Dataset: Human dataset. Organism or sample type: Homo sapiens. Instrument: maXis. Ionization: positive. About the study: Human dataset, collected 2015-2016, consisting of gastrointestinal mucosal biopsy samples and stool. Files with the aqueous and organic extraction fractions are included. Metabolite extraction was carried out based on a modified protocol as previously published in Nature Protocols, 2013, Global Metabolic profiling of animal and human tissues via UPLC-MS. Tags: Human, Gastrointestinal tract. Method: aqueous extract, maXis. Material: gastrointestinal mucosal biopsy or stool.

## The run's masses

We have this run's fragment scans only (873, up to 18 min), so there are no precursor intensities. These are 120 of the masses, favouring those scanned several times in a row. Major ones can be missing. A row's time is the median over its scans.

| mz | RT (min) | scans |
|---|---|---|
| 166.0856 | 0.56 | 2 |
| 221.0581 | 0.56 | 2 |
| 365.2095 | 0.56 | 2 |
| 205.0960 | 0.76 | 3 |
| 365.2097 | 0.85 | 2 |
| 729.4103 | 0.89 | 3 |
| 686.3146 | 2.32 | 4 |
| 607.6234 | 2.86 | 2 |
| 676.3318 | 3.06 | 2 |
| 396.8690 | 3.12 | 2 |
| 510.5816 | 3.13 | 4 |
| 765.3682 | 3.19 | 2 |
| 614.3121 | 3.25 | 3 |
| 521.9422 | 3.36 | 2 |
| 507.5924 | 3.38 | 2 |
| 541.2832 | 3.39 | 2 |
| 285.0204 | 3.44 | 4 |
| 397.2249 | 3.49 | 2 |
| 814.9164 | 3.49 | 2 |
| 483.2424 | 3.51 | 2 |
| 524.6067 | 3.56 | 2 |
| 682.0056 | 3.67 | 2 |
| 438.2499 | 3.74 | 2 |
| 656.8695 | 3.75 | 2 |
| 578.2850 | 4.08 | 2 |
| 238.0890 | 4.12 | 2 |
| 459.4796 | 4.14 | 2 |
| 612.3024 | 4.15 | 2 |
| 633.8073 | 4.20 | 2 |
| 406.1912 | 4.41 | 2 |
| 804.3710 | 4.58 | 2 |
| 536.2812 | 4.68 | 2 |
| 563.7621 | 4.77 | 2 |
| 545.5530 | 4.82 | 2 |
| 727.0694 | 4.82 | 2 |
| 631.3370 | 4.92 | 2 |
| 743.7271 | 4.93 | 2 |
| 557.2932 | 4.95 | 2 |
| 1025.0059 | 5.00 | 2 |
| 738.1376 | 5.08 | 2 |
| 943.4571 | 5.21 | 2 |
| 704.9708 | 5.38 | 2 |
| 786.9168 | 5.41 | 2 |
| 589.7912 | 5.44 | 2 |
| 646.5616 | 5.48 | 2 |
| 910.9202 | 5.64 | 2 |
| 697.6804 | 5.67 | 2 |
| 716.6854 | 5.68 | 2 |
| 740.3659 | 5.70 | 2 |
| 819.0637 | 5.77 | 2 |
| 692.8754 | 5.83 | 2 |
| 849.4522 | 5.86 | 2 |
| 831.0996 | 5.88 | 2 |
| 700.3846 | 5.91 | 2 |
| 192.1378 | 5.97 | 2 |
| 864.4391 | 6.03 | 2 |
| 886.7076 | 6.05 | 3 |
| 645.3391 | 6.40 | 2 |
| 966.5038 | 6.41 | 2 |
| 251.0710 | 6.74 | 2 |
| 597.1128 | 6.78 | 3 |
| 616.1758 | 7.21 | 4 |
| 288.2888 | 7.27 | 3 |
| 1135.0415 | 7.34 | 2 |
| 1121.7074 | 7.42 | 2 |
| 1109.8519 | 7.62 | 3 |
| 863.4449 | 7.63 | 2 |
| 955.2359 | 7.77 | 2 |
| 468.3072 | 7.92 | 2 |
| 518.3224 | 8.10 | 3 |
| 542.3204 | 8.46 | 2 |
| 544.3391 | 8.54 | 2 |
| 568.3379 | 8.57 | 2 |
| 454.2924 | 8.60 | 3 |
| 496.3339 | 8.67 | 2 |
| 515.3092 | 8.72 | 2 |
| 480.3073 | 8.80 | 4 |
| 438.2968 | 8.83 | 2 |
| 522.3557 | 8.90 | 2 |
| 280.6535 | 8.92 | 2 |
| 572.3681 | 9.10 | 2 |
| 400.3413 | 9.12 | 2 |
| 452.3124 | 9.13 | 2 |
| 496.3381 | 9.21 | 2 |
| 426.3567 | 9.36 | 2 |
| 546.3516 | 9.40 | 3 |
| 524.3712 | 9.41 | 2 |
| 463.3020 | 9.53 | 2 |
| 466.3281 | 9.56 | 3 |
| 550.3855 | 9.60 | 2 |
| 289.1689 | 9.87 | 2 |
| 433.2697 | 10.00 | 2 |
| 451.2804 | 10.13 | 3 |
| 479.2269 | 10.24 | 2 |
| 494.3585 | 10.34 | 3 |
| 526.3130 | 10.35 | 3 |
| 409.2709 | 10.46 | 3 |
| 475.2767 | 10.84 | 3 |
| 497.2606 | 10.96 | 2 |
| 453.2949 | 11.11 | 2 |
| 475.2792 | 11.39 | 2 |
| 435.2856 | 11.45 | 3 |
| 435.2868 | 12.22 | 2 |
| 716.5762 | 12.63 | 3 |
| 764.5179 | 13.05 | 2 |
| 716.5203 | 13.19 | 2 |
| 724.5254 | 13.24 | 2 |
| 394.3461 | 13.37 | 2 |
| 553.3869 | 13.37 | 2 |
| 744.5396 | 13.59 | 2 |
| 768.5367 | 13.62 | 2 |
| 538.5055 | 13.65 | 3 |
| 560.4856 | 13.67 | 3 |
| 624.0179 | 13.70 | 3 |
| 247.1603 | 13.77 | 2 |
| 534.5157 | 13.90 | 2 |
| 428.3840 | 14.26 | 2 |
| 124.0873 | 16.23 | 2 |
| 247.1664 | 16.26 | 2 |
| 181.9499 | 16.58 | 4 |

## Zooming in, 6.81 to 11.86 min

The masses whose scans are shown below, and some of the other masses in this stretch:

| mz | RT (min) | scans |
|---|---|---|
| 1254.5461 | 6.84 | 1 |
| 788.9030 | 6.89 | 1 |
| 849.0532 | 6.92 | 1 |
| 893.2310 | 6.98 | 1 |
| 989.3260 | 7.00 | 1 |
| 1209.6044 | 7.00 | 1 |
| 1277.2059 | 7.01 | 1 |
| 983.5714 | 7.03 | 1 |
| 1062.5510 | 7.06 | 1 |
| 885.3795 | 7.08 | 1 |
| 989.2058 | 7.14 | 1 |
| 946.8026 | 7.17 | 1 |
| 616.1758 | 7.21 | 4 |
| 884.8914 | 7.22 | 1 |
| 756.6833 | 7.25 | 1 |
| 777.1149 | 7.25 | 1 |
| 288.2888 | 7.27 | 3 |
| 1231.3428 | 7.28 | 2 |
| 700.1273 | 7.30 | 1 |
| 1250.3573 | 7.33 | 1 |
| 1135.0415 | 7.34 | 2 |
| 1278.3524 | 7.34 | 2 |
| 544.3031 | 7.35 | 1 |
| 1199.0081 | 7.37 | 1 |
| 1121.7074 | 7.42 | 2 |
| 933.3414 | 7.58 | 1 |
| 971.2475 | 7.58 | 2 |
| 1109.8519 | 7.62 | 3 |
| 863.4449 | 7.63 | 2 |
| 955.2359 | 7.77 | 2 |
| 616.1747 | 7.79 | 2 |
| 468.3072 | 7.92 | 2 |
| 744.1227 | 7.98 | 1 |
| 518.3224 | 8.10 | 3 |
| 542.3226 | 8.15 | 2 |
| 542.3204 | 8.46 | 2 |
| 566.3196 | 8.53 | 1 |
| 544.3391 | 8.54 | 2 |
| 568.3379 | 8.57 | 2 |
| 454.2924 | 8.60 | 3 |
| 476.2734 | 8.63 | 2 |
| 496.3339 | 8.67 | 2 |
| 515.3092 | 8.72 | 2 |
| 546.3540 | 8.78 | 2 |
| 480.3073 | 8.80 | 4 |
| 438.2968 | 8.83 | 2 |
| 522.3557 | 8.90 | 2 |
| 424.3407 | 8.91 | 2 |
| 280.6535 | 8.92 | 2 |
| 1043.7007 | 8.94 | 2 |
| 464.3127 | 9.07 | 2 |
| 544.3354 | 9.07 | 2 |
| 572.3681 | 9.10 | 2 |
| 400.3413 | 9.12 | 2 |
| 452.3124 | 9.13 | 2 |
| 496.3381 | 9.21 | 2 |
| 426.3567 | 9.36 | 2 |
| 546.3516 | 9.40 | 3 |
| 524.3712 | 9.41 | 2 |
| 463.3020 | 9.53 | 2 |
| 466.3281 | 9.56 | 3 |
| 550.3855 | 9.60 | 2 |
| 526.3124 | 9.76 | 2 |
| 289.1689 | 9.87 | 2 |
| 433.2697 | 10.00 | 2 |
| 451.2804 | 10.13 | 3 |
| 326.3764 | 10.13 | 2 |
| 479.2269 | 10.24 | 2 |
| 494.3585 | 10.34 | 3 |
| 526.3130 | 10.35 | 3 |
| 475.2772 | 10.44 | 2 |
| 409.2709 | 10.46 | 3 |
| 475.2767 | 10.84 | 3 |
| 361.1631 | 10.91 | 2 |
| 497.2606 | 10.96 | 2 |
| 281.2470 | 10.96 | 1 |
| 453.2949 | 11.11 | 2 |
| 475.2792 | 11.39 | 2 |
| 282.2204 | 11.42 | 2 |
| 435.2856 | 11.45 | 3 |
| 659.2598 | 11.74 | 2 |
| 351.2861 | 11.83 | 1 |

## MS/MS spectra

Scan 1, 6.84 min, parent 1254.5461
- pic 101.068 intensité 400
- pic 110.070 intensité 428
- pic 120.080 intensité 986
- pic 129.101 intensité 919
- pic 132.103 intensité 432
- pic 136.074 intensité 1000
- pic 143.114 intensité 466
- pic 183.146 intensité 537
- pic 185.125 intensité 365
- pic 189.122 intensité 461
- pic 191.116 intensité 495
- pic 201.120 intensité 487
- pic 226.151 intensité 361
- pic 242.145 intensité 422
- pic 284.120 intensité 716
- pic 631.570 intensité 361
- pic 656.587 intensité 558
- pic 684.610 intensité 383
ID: Small ions: 132.103 C6H14NO2+.

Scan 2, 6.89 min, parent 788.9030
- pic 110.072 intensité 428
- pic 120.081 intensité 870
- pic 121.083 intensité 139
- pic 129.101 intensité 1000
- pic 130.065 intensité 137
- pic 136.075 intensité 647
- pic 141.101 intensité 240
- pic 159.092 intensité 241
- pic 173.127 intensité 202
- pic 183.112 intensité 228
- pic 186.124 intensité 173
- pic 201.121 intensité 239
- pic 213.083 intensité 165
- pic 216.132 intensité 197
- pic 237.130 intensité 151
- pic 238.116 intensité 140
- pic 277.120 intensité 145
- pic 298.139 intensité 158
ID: Small ions: 130.065 C9H8N+.

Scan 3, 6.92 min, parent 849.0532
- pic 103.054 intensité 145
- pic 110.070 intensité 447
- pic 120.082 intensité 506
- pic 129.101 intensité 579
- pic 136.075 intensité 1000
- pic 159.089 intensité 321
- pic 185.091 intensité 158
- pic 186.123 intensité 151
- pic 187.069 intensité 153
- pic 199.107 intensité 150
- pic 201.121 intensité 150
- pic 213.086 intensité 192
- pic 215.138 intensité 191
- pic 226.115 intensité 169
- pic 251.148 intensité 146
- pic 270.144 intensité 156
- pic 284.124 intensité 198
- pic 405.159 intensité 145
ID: Small ions: 103.054 C8H7+.

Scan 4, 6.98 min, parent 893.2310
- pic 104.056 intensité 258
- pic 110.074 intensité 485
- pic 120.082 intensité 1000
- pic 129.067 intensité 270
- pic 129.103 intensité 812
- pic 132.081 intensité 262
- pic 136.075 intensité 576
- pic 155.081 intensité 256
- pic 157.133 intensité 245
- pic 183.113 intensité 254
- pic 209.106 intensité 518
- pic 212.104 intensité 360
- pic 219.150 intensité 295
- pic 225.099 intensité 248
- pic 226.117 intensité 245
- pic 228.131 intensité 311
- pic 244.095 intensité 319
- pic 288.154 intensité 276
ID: Small ions: 132.081 C9H10N+.

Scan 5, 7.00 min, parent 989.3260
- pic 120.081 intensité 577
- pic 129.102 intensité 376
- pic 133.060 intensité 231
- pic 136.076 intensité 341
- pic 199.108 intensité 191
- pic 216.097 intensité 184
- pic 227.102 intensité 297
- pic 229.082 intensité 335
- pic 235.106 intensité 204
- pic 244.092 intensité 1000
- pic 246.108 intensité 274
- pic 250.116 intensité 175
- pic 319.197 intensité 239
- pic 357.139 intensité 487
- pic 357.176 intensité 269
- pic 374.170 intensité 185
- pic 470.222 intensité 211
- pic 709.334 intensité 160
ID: Not annotated.

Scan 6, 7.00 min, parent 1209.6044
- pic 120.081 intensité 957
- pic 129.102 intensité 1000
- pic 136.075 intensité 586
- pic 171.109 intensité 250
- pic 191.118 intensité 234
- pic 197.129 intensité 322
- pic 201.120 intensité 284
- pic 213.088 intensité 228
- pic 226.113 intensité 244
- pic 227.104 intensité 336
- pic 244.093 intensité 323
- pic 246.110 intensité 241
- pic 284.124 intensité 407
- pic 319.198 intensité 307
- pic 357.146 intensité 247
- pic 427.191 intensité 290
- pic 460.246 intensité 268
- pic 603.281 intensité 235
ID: Not annotated.

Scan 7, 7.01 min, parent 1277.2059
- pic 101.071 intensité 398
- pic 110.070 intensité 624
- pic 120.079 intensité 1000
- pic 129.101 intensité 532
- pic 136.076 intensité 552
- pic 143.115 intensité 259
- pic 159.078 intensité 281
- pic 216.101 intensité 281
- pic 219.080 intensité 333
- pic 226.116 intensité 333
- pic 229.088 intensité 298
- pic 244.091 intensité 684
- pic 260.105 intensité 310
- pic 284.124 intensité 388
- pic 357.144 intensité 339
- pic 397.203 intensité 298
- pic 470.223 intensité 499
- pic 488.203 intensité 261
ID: Small ions: 136.076 C8H10NO+, 101.071 C4H9N2O+.

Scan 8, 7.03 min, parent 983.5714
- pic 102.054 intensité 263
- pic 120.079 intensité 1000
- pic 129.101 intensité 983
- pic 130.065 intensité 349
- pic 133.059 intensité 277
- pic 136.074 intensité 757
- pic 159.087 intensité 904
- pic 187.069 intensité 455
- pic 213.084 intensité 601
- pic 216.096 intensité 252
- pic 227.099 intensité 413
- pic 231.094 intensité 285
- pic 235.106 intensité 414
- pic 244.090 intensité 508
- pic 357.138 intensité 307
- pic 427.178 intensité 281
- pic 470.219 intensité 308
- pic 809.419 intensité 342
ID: Small ions: 130.065 C9H8N+, 102.054 C4H8NO2+.

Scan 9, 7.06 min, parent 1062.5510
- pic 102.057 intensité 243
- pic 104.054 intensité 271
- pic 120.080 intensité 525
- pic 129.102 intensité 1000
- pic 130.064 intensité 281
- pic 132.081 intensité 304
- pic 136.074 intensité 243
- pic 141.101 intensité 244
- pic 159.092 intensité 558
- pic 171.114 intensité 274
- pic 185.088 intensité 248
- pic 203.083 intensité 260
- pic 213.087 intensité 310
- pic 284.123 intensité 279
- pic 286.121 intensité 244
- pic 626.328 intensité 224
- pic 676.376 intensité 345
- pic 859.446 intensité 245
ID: Small ions: 132.081 C9H10N+, 130.064 C9H8N+.

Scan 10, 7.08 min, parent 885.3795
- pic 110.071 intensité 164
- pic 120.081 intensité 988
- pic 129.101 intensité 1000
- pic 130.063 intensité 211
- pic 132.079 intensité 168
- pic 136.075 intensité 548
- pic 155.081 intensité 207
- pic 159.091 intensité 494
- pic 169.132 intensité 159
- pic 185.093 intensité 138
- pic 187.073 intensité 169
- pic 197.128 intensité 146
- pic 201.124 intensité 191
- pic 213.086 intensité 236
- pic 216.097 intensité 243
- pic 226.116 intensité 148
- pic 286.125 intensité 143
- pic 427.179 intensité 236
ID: Unknown.

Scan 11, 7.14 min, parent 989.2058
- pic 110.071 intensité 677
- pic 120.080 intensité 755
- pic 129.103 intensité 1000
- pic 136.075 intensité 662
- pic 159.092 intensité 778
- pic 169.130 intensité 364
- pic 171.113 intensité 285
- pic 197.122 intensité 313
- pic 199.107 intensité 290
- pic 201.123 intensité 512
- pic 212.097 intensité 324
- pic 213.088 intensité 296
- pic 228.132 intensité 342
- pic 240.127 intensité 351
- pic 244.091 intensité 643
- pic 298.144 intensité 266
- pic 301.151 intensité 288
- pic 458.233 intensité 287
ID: Not annotated.

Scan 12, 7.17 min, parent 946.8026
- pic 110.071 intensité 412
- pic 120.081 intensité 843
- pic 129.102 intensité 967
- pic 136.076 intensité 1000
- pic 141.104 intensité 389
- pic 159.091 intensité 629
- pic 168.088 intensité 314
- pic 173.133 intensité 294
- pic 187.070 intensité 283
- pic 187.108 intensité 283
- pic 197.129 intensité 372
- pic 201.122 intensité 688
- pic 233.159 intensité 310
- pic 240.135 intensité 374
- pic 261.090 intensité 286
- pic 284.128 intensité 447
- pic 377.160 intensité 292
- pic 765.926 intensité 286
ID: Small ions: 173.133 C13H17+.

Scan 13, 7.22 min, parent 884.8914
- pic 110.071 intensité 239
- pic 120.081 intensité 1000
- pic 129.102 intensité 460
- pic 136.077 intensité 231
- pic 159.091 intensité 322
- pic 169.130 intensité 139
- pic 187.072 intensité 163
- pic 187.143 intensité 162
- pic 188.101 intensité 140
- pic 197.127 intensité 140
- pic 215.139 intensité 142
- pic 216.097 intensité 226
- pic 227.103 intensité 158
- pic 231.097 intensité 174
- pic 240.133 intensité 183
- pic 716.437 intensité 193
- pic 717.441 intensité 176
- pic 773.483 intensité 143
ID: Unassigned.

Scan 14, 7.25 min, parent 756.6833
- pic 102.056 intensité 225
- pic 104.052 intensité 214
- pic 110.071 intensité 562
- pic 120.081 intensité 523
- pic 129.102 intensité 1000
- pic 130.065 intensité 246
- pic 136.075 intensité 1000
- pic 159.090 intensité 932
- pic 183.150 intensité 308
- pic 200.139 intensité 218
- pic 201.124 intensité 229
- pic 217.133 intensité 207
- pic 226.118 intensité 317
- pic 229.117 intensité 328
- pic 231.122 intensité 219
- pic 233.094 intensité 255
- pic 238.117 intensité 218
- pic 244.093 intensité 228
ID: Small ions: 130.065 C9H8N+, 102.056 C4H8NO2+.

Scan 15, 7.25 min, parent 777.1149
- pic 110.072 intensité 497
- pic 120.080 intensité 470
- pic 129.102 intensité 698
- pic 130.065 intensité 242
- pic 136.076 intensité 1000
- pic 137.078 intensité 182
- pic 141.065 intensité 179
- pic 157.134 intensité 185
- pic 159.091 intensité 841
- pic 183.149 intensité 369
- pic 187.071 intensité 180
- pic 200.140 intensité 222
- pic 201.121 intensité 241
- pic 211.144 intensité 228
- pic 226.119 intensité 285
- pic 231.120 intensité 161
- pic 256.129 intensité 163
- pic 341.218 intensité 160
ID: Small ions: 159.091 C10H11N2+, 130.065 C9H8N+.

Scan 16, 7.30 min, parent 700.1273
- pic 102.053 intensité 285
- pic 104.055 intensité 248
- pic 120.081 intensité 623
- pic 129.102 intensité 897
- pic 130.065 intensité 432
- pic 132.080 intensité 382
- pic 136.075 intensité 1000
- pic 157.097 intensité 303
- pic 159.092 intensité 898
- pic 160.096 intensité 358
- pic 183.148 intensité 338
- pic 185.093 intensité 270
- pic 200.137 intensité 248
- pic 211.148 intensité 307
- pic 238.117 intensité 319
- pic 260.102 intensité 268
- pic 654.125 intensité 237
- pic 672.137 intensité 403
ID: Ion C24H28F2N3O19+; neutral C24H27F2N3O19, RDBE 12; structure open.
Peaks: 102.053 C4H8NO2+ | 157.097 C7H13N2O2+ | 183.148 C10H19N2O+ | 185.093 C5H14FN2O4+ | 654.125 C23H26F2N3O17+ loss of CH2O2 | 672.137 C23H28F2N3O18+ loss of CO

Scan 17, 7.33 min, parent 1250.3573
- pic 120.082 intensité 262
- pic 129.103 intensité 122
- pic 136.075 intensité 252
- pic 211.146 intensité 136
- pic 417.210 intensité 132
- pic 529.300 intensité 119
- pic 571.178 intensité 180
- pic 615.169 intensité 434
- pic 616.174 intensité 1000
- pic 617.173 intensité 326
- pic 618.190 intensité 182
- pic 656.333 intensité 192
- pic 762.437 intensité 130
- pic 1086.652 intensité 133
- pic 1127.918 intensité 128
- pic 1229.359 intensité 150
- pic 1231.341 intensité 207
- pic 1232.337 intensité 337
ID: No annotation.

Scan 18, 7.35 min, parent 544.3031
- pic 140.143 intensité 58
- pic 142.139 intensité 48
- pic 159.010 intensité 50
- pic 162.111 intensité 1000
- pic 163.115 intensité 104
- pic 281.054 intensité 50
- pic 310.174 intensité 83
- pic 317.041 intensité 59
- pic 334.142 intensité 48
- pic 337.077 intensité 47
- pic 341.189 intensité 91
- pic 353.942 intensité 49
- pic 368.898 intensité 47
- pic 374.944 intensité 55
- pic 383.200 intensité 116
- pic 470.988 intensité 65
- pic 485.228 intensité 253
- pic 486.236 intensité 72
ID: Mass differences fit C3H9N to 485.228. Small ions: 140.143 C9H18N+.

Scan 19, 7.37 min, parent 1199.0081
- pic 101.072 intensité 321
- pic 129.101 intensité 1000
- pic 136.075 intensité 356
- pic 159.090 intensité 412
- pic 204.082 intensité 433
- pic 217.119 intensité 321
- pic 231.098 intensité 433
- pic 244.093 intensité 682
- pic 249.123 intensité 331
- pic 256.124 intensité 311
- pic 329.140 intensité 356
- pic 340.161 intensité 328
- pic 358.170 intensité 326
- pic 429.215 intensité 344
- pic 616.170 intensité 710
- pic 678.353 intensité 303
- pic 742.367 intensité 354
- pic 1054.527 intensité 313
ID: Small ions: 101.072 C4H9N2O+.

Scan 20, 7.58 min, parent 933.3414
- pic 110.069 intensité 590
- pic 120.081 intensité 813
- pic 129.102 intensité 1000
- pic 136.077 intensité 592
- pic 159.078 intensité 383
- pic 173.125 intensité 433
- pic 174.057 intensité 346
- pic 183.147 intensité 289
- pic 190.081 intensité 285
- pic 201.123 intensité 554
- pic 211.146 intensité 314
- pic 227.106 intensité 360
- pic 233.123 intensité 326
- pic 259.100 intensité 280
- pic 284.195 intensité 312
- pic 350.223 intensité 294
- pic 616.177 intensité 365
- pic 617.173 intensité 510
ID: Small ions: 136.077 C8H10NO+.

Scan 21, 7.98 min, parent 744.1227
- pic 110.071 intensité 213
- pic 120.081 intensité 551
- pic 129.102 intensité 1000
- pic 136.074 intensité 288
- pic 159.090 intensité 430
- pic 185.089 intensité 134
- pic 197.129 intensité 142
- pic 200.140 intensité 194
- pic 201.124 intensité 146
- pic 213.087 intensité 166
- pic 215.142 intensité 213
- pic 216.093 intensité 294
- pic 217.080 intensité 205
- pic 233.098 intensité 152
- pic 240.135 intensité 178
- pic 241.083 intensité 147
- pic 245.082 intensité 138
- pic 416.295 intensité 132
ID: Unassigned.

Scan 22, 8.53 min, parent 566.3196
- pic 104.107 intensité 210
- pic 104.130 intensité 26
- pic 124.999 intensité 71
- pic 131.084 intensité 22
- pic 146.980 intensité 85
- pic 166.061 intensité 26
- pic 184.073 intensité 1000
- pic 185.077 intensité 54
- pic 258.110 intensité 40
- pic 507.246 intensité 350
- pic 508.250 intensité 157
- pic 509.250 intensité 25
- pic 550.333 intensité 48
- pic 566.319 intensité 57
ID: The ion is C28H50NNaO7P+. (p = 1.00). Class: Glycerophospholipids.
Peaks: 104.107 C5H14NO+ | 146.980 C2H5NaO4P+ | 507.246 C25H41NaO7P+ loss of C3H9N | 566.319 C28H50NNaO7P+ (precursor)

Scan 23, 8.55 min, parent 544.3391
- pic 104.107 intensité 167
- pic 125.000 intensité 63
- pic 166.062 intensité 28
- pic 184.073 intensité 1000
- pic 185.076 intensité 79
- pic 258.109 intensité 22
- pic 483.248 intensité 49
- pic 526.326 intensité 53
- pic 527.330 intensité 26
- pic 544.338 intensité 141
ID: Lipid: LPC 20:4 (C28H50NO7P, [M+H]+). Double-bond position and branching are not determined.
Peaks: 104.107 C5H14NO+ | 125.000 C2H6O4P+ | 184.073 C5H15NO4P+ | 526.326 C28H49NO6P+ loss of H2O | 544.338 C28H51NO7P+ (precursor)

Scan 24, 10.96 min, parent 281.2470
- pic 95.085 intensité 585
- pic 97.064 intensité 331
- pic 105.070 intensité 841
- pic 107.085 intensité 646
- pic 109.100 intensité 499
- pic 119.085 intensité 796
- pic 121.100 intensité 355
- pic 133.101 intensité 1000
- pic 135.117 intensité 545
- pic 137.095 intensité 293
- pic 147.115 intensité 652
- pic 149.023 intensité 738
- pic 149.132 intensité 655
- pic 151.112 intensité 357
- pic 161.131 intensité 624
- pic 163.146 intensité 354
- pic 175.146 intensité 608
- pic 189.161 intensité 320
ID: The ion is C18H33O2+. (p = 1.00).
Peaks: 95.085 C7H11+ | 97.064 C6H9O+ | 105.070 C8H9+ | 107.085 C8H11+ | 109.100 C8H13+ | 119.085 C9H11+ | 121.100 C9H13+ | 133.101 C10H13+ | 135.117 C10H15+ | 137.095 C9H13O+ | 149.132 C11H17+ | 151.112 C10H15O+ | 163.146 C12H19+

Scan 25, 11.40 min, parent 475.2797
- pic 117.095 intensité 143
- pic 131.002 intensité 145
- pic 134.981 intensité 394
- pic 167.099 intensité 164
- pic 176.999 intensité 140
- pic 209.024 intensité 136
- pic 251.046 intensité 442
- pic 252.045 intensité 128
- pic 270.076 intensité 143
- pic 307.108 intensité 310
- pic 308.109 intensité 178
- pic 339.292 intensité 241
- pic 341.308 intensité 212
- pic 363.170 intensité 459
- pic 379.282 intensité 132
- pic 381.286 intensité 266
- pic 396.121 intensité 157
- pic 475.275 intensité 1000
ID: The ion is C22H45NaO7P+. A better scan would help confirm this.

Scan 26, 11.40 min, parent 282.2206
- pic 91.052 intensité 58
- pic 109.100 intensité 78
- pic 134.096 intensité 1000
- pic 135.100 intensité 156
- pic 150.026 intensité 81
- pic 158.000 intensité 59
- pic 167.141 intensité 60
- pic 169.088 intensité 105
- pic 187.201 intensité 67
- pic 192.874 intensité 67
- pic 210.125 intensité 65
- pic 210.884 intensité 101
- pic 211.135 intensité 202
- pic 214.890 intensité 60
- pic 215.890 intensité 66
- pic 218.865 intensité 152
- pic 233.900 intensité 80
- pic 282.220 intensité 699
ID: Ion C20H28N+, likely [M+H]+ of C20H27N; structure open. (p = 0.78).
Ranked candidates for C20H27N [M+H]+: DBDPA, CC(C)(C)c1ccc(Nc2ccc(C(C)(C)C)cc2)cc1, p=5% | Terodiline, CC(CC(c1ccccc1)c1ccccc1)NC(C)(C)C, p=4% | N-phenyl-4-(2,4,4-trimethylpentan-2-yl)aniline, CC(C)(C)CC(C)(C)c1ccc(Nc2ccccc2)cc1, p=3% | something else, p=88%
Peaks: 109.100 C8H13+ | 134.096 C9H12N+ | 282.220 C20H28N+ (precursor)

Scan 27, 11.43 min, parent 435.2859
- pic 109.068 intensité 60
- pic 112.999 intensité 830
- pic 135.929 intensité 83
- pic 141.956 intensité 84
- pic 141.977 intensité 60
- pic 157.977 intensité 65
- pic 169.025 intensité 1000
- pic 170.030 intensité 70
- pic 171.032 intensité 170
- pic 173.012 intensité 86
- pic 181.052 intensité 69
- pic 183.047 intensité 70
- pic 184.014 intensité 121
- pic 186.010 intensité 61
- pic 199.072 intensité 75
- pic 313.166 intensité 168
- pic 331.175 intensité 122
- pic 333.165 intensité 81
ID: Best ion formula, uncertain: C22H44O6P+. A better scan would help confirm this. (p = 0.78).
Peaks: 112.999 CH6O4P+ | 169.025 C4H10O5P+ | 199.072 C6H16O5P+

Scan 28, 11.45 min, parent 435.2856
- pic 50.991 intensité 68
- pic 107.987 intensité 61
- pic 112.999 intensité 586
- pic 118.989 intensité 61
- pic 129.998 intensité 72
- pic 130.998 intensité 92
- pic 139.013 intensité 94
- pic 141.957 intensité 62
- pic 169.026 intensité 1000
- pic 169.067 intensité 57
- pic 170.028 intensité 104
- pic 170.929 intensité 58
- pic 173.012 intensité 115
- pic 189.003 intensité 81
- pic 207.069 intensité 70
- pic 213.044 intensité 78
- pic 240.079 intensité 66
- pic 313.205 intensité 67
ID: Best ion formula, uncertain: C22H44O6P+. A better scan would help confirm this. (p = 0.78).
Peaks: 112.999 CH6O4P+ | 118.989 C3H4O3P+ | 169.026 C4H10O5P+

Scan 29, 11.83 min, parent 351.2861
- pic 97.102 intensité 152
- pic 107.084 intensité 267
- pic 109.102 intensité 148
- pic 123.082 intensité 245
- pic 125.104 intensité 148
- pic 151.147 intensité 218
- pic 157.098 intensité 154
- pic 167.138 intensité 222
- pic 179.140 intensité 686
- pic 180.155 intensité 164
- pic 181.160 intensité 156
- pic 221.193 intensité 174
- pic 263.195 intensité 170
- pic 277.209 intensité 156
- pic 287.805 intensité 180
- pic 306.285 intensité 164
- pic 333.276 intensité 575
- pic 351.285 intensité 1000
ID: Best ion formula, uncertain: C22H39O3+. A better scan would help confirm this. Much of the strong signal is not assigned to this ion.

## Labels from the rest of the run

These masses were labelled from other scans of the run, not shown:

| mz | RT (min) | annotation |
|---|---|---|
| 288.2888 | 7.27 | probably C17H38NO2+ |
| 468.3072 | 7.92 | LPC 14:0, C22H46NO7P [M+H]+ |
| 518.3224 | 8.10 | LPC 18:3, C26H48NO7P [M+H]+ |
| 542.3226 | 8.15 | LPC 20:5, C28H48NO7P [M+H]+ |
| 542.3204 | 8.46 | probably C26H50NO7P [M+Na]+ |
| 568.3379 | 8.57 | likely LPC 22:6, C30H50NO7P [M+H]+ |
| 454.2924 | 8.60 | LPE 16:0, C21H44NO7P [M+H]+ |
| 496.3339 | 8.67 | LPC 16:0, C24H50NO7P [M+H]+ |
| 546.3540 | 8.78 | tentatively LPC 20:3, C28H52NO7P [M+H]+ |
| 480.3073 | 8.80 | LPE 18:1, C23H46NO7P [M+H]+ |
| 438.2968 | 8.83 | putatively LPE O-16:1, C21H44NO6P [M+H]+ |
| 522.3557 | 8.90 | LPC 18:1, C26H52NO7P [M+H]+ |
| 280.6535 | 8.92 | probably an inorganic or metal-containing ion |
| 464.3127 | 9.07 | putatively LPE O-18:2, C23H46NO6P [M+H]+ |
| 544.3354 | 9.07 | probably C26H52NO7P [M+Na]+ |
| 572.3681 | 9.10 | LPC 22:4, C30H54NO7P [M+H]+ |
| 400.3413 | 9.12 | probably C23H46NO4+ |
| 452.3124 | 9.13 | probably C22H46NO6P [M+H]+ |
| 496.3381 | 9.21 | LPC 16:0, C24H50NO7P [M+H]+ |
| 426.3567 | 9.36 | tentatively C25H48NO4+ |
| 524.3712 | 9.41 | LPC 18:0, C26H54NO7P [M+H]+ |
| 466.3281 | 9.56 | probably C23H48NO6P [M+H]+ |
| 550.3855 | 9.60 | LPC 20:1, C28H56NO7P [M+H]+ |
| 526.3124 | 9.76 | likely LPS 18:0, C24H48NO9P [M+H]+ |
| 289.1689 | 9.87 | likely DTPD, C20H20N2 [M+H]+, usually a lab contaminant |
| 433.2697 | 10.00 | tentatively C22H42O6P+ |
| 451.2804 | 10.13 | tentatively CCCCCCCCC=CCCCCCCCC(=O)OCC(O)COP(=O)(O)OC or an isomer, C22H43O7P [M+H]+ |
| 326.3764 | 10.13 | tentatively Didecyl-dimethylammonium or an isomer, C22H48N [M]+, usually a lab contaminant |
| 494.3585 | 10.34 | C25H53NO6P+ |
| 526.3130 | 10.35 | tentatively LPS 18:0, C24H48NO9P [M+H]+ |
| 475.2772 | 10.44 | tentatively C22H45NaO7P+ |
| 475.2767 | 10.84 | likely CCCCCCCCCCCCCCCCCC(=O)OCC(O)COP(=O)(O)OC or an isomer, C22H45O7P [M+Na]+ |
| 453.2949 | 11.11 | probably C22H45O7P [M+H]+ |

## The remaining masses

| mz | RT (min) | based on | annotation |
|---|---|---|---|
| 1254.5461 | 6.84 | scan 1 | not assigned |
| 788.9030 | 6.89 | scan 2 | not assigned |
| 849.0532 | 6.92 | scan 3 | not assigned |
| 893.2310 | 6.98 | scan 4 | not assigned |
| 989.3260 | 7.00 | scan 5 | not assigned |
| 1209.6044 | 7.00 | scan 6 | not assigned |
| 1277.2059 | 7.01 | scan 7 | not assigned |
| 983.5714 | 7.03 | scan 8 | not assigned |
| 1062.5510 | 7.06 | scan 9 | not assigned |
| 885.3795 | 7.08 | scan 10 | not assigned |
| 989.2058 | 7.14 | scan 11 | not assigned |
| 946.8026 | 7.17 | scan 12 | not assigned |
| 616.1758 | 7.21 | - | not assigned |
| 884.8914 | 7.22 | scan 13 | not assigned |
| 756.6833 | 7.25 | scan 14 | not assigned |
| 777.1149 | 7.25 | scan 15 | not assigned |
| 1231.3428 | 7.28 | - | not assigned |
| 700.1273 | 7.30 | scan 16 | C24H28F2N3O19+ |
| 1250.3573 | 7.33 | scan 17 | not assigned |
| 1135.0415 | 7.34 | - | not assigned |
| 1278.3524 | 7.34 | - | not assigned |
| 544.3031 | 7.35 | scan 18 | not assigned |
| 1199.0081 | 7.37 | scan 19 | not assigned |
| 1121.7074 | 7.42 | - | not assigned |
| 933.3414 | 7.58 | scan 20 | not assigned |
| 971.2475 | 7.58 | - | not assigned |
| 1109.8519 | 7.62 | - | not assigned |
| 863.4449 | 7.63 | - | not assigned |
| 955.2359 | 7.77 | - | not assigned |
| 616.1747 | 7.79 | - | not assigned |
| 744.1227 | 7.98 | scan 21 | not assigned |
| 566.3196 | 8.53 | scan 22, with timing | probably [M+Na]+ of the molecule that gives 544.3391 (LPC 20:4) |
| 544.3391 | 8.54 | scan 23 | LPC 20:4, C28H50NO7P [M+H]+ |
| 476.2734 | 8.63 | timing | probably [M+Na]+ of the molecule that gives 454.2924 (LPE 16:0) |
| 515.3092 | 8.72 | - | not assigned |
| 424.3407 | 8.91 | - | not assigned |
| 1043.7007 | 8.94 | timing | probably [2M+H]+ of the molecule that gives 522.3557 (LPC 18:1) |
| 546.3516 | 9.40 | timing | probably [M+Na]+ of the molecule that gives 524.3712 (LPC 18:0) |
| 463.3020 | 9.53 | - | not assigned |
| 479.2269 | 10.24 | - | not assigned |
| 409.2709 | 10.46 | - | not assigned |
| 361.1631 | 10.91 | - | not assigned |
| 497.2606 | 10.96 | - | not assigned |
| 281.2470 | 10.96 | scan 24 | C18H33O2+ |
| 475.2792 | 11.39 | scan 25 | probably C22H45NaO7P+ |
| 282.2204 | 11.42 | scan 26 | probably C20H27N [M+H]+ |
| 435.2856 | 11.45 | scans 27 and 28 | tentatively C22H44O6P+ |
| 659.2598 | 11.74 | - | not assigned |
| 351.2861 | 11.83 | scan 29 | tentatively C22H39O3+ (the spectrum may be mixed) |

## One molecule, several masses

- At 8.54 min, 2 masses probably come from one molecule, LPC 20:4 (C28H50NO7P): 544.3391 [M+H]+ and 566.3196 [M+Na]+.
- At 8.60 min, 2 masses probably come from one molecule, LPE 16:0 (C21H44NO7P): 454.2924 [M+H]+ and 476.2734 [M+Na]+.
- At 8.90 min, 2 masses probably come from one molecule, LPC 18:1 (C26H52NO7P): 522.3557 [M+H]+ and 1043.7007 [2M+H]+.
- At 9.41 min, 2 masses probably come from one molecule, LPC 18:0 (C26H54NO7P): 524.3712 [M+H]+ and 546.3516 [M+Na]+.